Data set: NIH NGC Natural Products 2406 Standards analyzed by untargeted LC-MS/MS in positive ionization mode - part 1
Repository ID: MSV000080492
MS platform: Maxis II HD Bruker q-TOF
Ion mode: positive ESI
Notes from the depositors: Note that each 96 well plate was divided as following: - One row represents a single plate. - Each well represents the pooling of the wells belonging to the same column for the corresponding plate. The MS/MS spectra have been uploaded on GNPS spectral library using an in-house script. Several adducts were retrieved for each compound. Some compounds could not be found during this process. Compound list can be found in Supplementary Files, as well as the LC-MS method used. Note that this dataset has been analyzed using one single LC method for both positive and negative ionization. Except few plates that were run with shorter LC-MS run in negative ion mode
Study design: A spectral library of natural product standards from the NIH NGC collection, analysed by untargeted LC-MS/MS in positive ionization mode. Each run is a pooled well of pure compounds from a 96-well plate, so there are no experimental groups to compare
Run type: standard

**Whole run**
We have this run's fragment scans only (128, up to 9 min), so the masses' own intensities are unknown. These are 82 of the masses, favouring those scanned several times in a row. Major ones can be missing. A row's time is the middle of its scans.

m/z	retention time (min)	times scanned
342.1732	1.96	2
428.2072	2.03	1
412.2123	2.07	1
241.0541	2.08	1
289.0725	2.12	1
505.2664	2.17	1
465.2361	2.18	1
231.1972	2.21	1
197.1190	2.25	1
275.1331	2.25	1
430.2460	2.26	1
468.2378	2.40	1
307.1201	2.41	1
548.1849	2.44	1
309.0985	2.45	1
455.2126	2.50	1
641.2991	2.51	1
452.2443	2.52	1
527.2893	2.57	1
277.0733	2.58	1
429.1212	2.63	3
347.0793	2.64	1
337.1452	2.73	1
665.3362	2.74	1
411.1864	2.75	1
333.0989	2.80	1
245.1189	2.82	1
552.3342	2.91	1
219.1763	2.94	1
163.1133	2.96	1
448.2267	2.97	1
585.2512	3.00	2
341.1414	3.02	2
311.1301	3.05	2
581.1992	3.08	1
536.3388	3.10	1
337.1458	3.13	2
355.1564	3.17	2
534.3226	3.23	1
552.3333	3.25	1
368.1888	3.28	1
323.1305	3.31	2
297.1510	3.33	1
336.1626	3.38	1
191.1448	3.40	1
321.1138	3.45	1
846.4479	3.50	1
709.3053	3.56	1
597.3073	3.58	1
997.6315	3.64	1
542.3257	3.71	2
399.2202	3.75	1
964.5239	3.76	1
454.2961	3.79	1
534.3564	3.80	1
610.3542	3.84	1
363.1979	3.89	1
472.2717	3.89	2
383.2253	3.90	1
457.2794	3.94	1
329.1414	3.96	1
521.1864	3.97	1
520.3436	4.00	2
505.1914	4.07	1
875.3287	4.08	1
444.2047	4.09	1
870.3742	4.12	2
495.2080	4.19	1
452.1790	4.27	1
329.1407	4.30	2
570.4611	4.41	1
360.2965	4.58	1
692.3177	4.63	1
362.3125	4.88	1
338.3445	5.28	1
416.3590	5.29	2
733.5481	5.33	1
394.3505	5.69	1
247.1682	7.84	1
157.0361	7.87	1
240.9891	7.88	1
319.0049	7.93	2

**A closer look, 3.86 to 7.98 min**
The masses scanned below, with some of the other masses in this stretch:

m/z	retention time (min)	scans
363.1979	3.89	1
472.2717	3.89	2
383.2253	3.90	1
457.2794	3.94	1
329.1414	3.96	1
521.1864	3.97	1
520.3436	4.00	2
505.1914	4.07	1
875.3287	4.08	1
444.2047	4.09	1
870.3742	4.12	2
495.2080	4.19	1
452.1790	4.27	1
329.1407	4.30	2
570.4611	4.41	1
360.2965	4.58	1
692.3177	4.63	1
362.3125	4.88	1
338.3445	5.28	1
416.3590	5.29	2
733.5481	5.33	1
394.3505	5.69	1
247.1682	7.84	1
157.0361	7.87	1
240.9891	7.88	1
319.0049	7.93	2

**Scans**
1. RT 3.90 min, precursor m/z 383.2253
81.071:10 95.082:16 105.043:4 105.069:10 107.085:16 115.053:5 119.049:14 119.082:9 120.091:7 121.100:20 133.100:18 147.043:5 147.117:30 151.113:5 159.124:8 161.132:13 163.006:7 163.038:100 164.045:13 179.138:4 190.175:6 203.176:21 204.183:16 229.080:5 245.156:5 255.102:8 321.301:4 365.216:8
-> [M+H]+ of C24H30O4; a weak lead is C=C1CCC2C(C)(C)C(O)CCC2(C)C1COc1ccc2ccc(=O)oc2c1 or something close to it. This scan alone may not settle the call. Estimated probability 0.56.
Ranked candidates for C24H30O4 [M+H]+: C=C1CCC2C(C)(C)C(O)CCC2(C)C1COc1ccc2ccc(=O)oc2c1 21%; Farnesiferol B, C=C1CCC(O)C(C)(C)C1CCC(C)=CCOc1ccc2ccc(=O)oc2c1 11%; C=C1CC(C)(C)C2CC(O)CCC2(C)C1COc1ccc2ccc(=O)oc2c1 5%; CC1=CC2C(C)(C)CC(O)CC2(C)CC1COc1ccc2ccc(=O)oc2c1 3%; CC1=CCC2C(CCC(O)C2(C)C)C1(C)COc1ccc2ccc(=O)oc2c1 3%; other 57%
Annotated peaks: m/z 255.102 C16H15O3+; m/z 245.156 C16H21O2+; m/z 163.038 C9H7O3+; m/z 161.132 C12H17+; m/z 151.113 C10H15O+; m/z 147.117 C11H15+; m/z 147.043 C9H7O2+; m/z 133.100 C10H13+; m/z 121.100 C9H13+; m/z 119.049 C8H7O+; m/z 115.053 C9H7+; m/z 107.085 C8H11+; m/z 105.069 C8H9+; m/z 81.071 C6H9+

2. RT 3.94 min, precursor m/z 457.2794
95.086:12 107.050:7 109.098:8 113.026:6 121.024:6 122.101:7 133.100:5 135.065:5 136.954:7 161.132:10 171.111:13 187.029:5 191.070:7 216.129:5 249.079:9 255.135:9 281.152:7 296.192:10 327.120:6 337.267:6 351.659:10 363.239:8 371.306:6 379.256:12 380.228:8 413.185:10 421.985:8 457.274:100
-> Tentative composition C22H42NaO8+. This ion alone may not settle the call.

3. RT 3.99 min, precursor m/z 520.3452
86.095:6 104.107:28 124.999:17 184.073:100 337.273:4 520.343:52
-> Likely formula C26H50NO7P ([M+H]+, ion C26H51NO7P+). Estimated probability 0.93.
Annotated peaks: m/z 520.343 C26H51NO7P+ precursor; m/z 337.273 C21H37O3+; m/z 184.073 C5H15NO4P+; m/z 124.999 C2H6O4P+; m/z 104.107 C5H14NO+; m/z 86.095 C5H12N+

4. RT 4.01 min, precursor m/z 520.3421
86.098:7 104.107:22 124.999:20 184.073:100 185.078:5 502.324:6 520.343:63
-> Likely formula C26H50NO7P ([M+H]+, ion C26H51NO7P+). Estimated probability 0.95.
Annotated peaks: m/z 520.343 C26H51NO7P+ precursor; m/z 502.324 C26H49NO6P+; m/z 184.073 C5H15NO4P+; m/z 124.999 C2H6O4P+; m/z 104.107 C5H14NO+; m/z 86.098 C5H12N+

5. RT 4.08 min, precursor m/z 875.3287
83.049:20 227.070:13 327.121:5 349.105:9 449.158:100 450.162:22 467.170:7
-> Composition C48H52NaO14+; not identified further. Estimated probability 1.00.
Annotated peaks: m/z 83.049 C5H7O+

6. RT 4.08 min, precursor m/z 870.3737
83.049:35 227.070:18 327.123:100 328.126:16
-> Composition C48H56NO14+; not identified further. This ion alone may not settle the call. Estimated probability 0.97.
Annotated peaks: m/z 327.123 C19H19O5+; m/z 227.070 C14H11O3+; m/z 83.049 C5H7O+

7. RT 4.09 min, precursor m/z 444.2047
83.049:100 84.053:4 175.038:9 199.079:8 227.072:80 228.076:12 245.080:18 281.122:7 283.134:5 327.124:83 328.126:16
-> Tentative composition C24H30NO7+. This scan alone may not settle the call. Estimated probability 0.81.
Ranked candidates for C24H26O7 [M+NH4]+: CC=C(C)C(=O)OC1c2c(ccc3ccc(=O)oc23)OC(C)(C)C1OC(=O)C(C)=CC 7%; CC(C)=CC(=O)OC1c2c(ccc3ccc(=O)oc23)OC(C)(C)C1OC(=O)C=C(C)C 3%; other 90%
Annotated peaks: m/z 327.124 C19H19O5+; m/z 283.134 C18H19O3+; m/z 245.080 C14H13O4+; m/z 227.072 C14H11O3+; m/z 199.079 C6H15O7+; m/z 175.038 C10H7O3+; m/z 83.049 C5H7O+

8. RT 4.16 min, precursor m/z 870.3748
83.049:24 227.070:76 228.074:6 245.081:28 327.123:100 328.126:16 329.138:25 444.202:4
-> Tentative composition C48H56NO14+. This ion alone may not settle the call. Estimated probability 0.85.
Annotated peaks: m/z 444.202 C24H30NO7+; m/z 329.138 C19H21O5+; m/z 327.123 C19H19O5+; m/z 245.081 C14H13O4+; m/z 227.070 C14H11O3+; m/z 83.049 C5H7O+

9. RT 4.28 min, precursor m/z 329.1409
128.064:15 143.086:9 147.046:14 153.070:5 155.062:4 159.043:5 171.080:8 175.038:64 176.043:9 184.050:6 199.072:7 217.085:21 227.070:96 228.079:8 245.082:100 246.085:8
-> Composition C19H21O5+; not identified further. Estimated probability 1.00.
Ranked candidates for C19H22O6 [M+H-H2O]+: CC(C)CC(=O)OC1C(O)c2c(ccc3ccc(=O)oc23)OC1(C)C 13%; other 87%
Annotated peaks: m/z 245.082 C14H13O4+; m/z 227.070 C14H11O3+; m/z 217.085 C13H13O3+; m/z 175.038 C10H7O3+; m/z 171.080 C12H11O+; m/z 159.043 C10H7O2+; m/z 153.070 C12H9+; m/z 143.086 C11H11+

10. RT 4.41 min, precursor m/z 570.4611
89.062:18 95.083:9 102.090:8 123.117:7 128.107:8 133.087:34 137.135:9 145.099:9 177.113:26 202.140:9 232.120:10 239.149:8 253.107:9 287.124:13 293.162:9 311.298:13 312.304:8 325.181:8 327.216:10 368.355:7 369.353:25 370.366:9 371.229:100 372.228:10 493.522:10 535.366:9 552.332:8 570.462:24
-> Likely formula C29H60O9 ([M+NH4]+, ion C29H64NO9+). This scan alone may not settle the call. Estimated probability 0.86.
Ranked candidates for C29H60O9 [M+NH4]+: CCCCCCCCCCCC(C)OCCOCCOCCOCCOCCOCCOCCOCCO 21%; CCCCCCCCCCCCCOCCOCCOCCOCCOCCOCCOCCOCCO 11%; CCCCCCCCCCC(CC)OCCOCCOCCOCCOCCOCCOCCOCCO (in silico) 3%; CCCCCCC(CCCCCC)OCCOCCOCCOCCOCCOCCOCCOCCO (in silico) 3%; other 62%
Annotated peaks: m/z 570.462 C29H64NO9+ precursor; m/z 371.229 C16H35O9+; m/z 311.298 C20H39O2+; m/z 239.149 C10H23O6+; m/z 232.120 C10H18NO5+; m/z 177.113 C8H17O4+; m/z 133.087 C6H13O3+; m/z 123.117 C9H15+

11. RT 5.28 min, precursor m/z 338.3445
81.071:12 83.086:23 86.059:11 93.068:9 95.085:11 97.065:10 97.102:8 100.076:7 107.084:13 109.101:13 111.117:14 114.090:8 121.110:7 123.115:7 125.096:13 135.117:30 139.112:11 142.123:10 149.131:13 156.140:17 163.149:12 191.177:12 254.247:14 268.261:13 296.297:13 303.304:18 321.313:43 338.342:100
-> [M+H]+ of FA 22:1 amide, C22H43NO. Estimated probability 0.90.
Annotated peaks: m/z 338.342 C22H44NO+ precursor; m/z 321.313 C22H41O+; m/z 303.304 C22H39+; m/z 296.297 C19H38NO+; m/z 268.261 C17H34NO+; m/z 254.247 C16H32NO+; m/z 163.149 C12H19+; m/z 156.140 C9H18NO+; m/z 149.131 C11H17+; m/z 142.123 C8H16NO+; m/z 139.112 C9H15O+; m/z 135.117 C10H15+; m/z 125.096 C8H13O+; m/z 114.090 C6H12NO+; m/z 111.117 C8H15+; m/z 109.101 C8H13+; m/z 107.084 C8H11+; m/z 100.076 C5H10NO+; m/z 97.102 C7H13+; m/z 97.065 C6H9O+; m/z 95.085 C7H11+; m/z 93.068 C7H9+; m/z 86.059 C4H8NO+; m/z 83.086 C6H11+; m/z 81.071 C6H9+

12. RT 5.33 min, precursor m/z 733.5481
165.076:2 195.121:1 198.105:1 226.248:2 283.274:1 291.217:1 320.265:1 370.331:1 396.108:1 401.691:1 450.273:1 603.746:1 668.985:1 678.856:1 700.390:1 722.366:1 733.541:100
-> Tentative composition C38H78NaO11+. This ion alone may not settle the call.

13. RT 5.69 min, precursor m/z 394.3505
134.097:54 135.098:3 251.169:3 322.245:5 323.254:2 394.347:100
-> [M+H]+ of C28H43N; probably DODPA, CC(C)(C)CC(C)(C)c1ccc(Nc2ccc(C(C)(C)CC(C)(C)C)cc2)cc1 or a near isomer. Estimated probability 0.71.
Ranked candidates for C28H43N [M+H]+: DODPA, CC(C)(C)CC(C)(C)c1ccc(Nc2ccc(C(C)(C)CC(C)(C)C)cc2)cc1 46%; CC(CCc1ccccn1)C1CCC2C3CCC4CCCCC4(C)C3CCC12C (in silico) 3%; other 51%
Annotated peaks: m/z 394.347 C28H44N+ precursor; m/z 134.097 C9H12N+

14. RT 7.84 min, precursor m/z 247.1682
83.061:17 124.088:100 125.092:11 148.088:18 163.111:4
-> Tentative composition C12H19N6+. Estimated probability 0.74.
Annotated peaks: m/z 148.088 C8H10N3+; m/z 124.088 C6H10N3+; m/z 83.061 C4H7N2+

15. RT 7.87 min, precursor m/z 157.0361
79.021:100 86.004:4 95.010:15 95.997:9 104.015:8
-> Tentative composition C4H13O2S2+. This scan alone may not settle the call. Estimated probability 0.88.
Annotated peaks: m/z 79.021 C2H7OS+

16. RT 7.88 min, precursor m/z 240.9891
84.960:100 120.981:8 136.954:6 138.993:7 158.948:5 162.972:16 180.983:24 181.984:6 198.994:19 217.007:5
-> Reads as inorganic or metal-containing ion. Estimated probability 0.80.

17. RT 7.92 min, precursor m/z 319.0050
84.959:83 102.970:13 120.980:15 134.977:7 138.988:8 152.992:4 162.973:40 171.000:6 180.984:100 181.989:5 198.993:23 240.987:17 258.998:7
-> Reads as inorganic or metal-containing ion. Estimated probability 0.80.

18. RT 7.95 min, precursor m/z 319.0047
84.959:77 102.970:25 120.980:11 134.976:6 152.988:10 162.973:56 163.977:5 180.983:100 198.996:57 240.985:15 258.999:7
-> Reads as inorganic or metal-containing ion. Estimated probability 0.80.

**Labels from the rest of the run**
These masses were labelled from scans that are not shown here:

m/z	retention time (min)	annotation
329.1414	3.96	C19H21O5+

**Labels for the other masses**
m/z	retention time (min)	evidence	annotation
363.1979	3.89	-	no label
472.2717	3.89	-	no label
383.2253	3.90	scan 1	tentatively C=C1CCC2C(C)(C)C(O)CCC2(C)C1COc1ccc2ccc(=O)oc2c1 or an isomer, C24H30O4 [M+H]+
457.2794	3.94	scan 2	tentatively C22H42NaO8+
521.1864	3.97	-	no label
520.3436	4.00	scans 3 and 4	probably C26H50NO7P [M+H]+
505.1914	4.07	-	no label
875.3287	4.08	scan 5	C48H52NaO14+
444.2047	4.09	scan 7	tentatively C24H30NO7+
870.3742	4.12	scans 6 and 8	probably C48H56NO14+
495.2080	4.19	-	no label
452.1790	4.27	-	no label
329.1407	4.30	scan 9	C19H21O5+
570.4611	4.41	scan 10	probably C29H60O9 [M+NH4]+
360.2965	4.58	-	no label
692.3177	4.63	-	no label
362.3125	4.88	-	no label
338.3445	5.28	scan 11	FA 22:1 amide, C22H43NO [M+H]+, usually a lab contaminant
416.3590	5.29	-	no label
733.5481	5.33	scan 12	tentatively C38H78NaO11+
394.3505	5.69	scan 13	likely DODPA or an isomer, C28H43N [M+H]+, usually a lab contaminant
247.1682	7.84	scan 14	tentatively C12H19N6+
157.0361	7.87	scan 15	tentatively C4H13O2S2+
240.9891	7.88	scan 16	probably an inorganic or metal-containing ion
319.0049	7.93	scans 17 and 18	probably an inorganic or metal-containing ion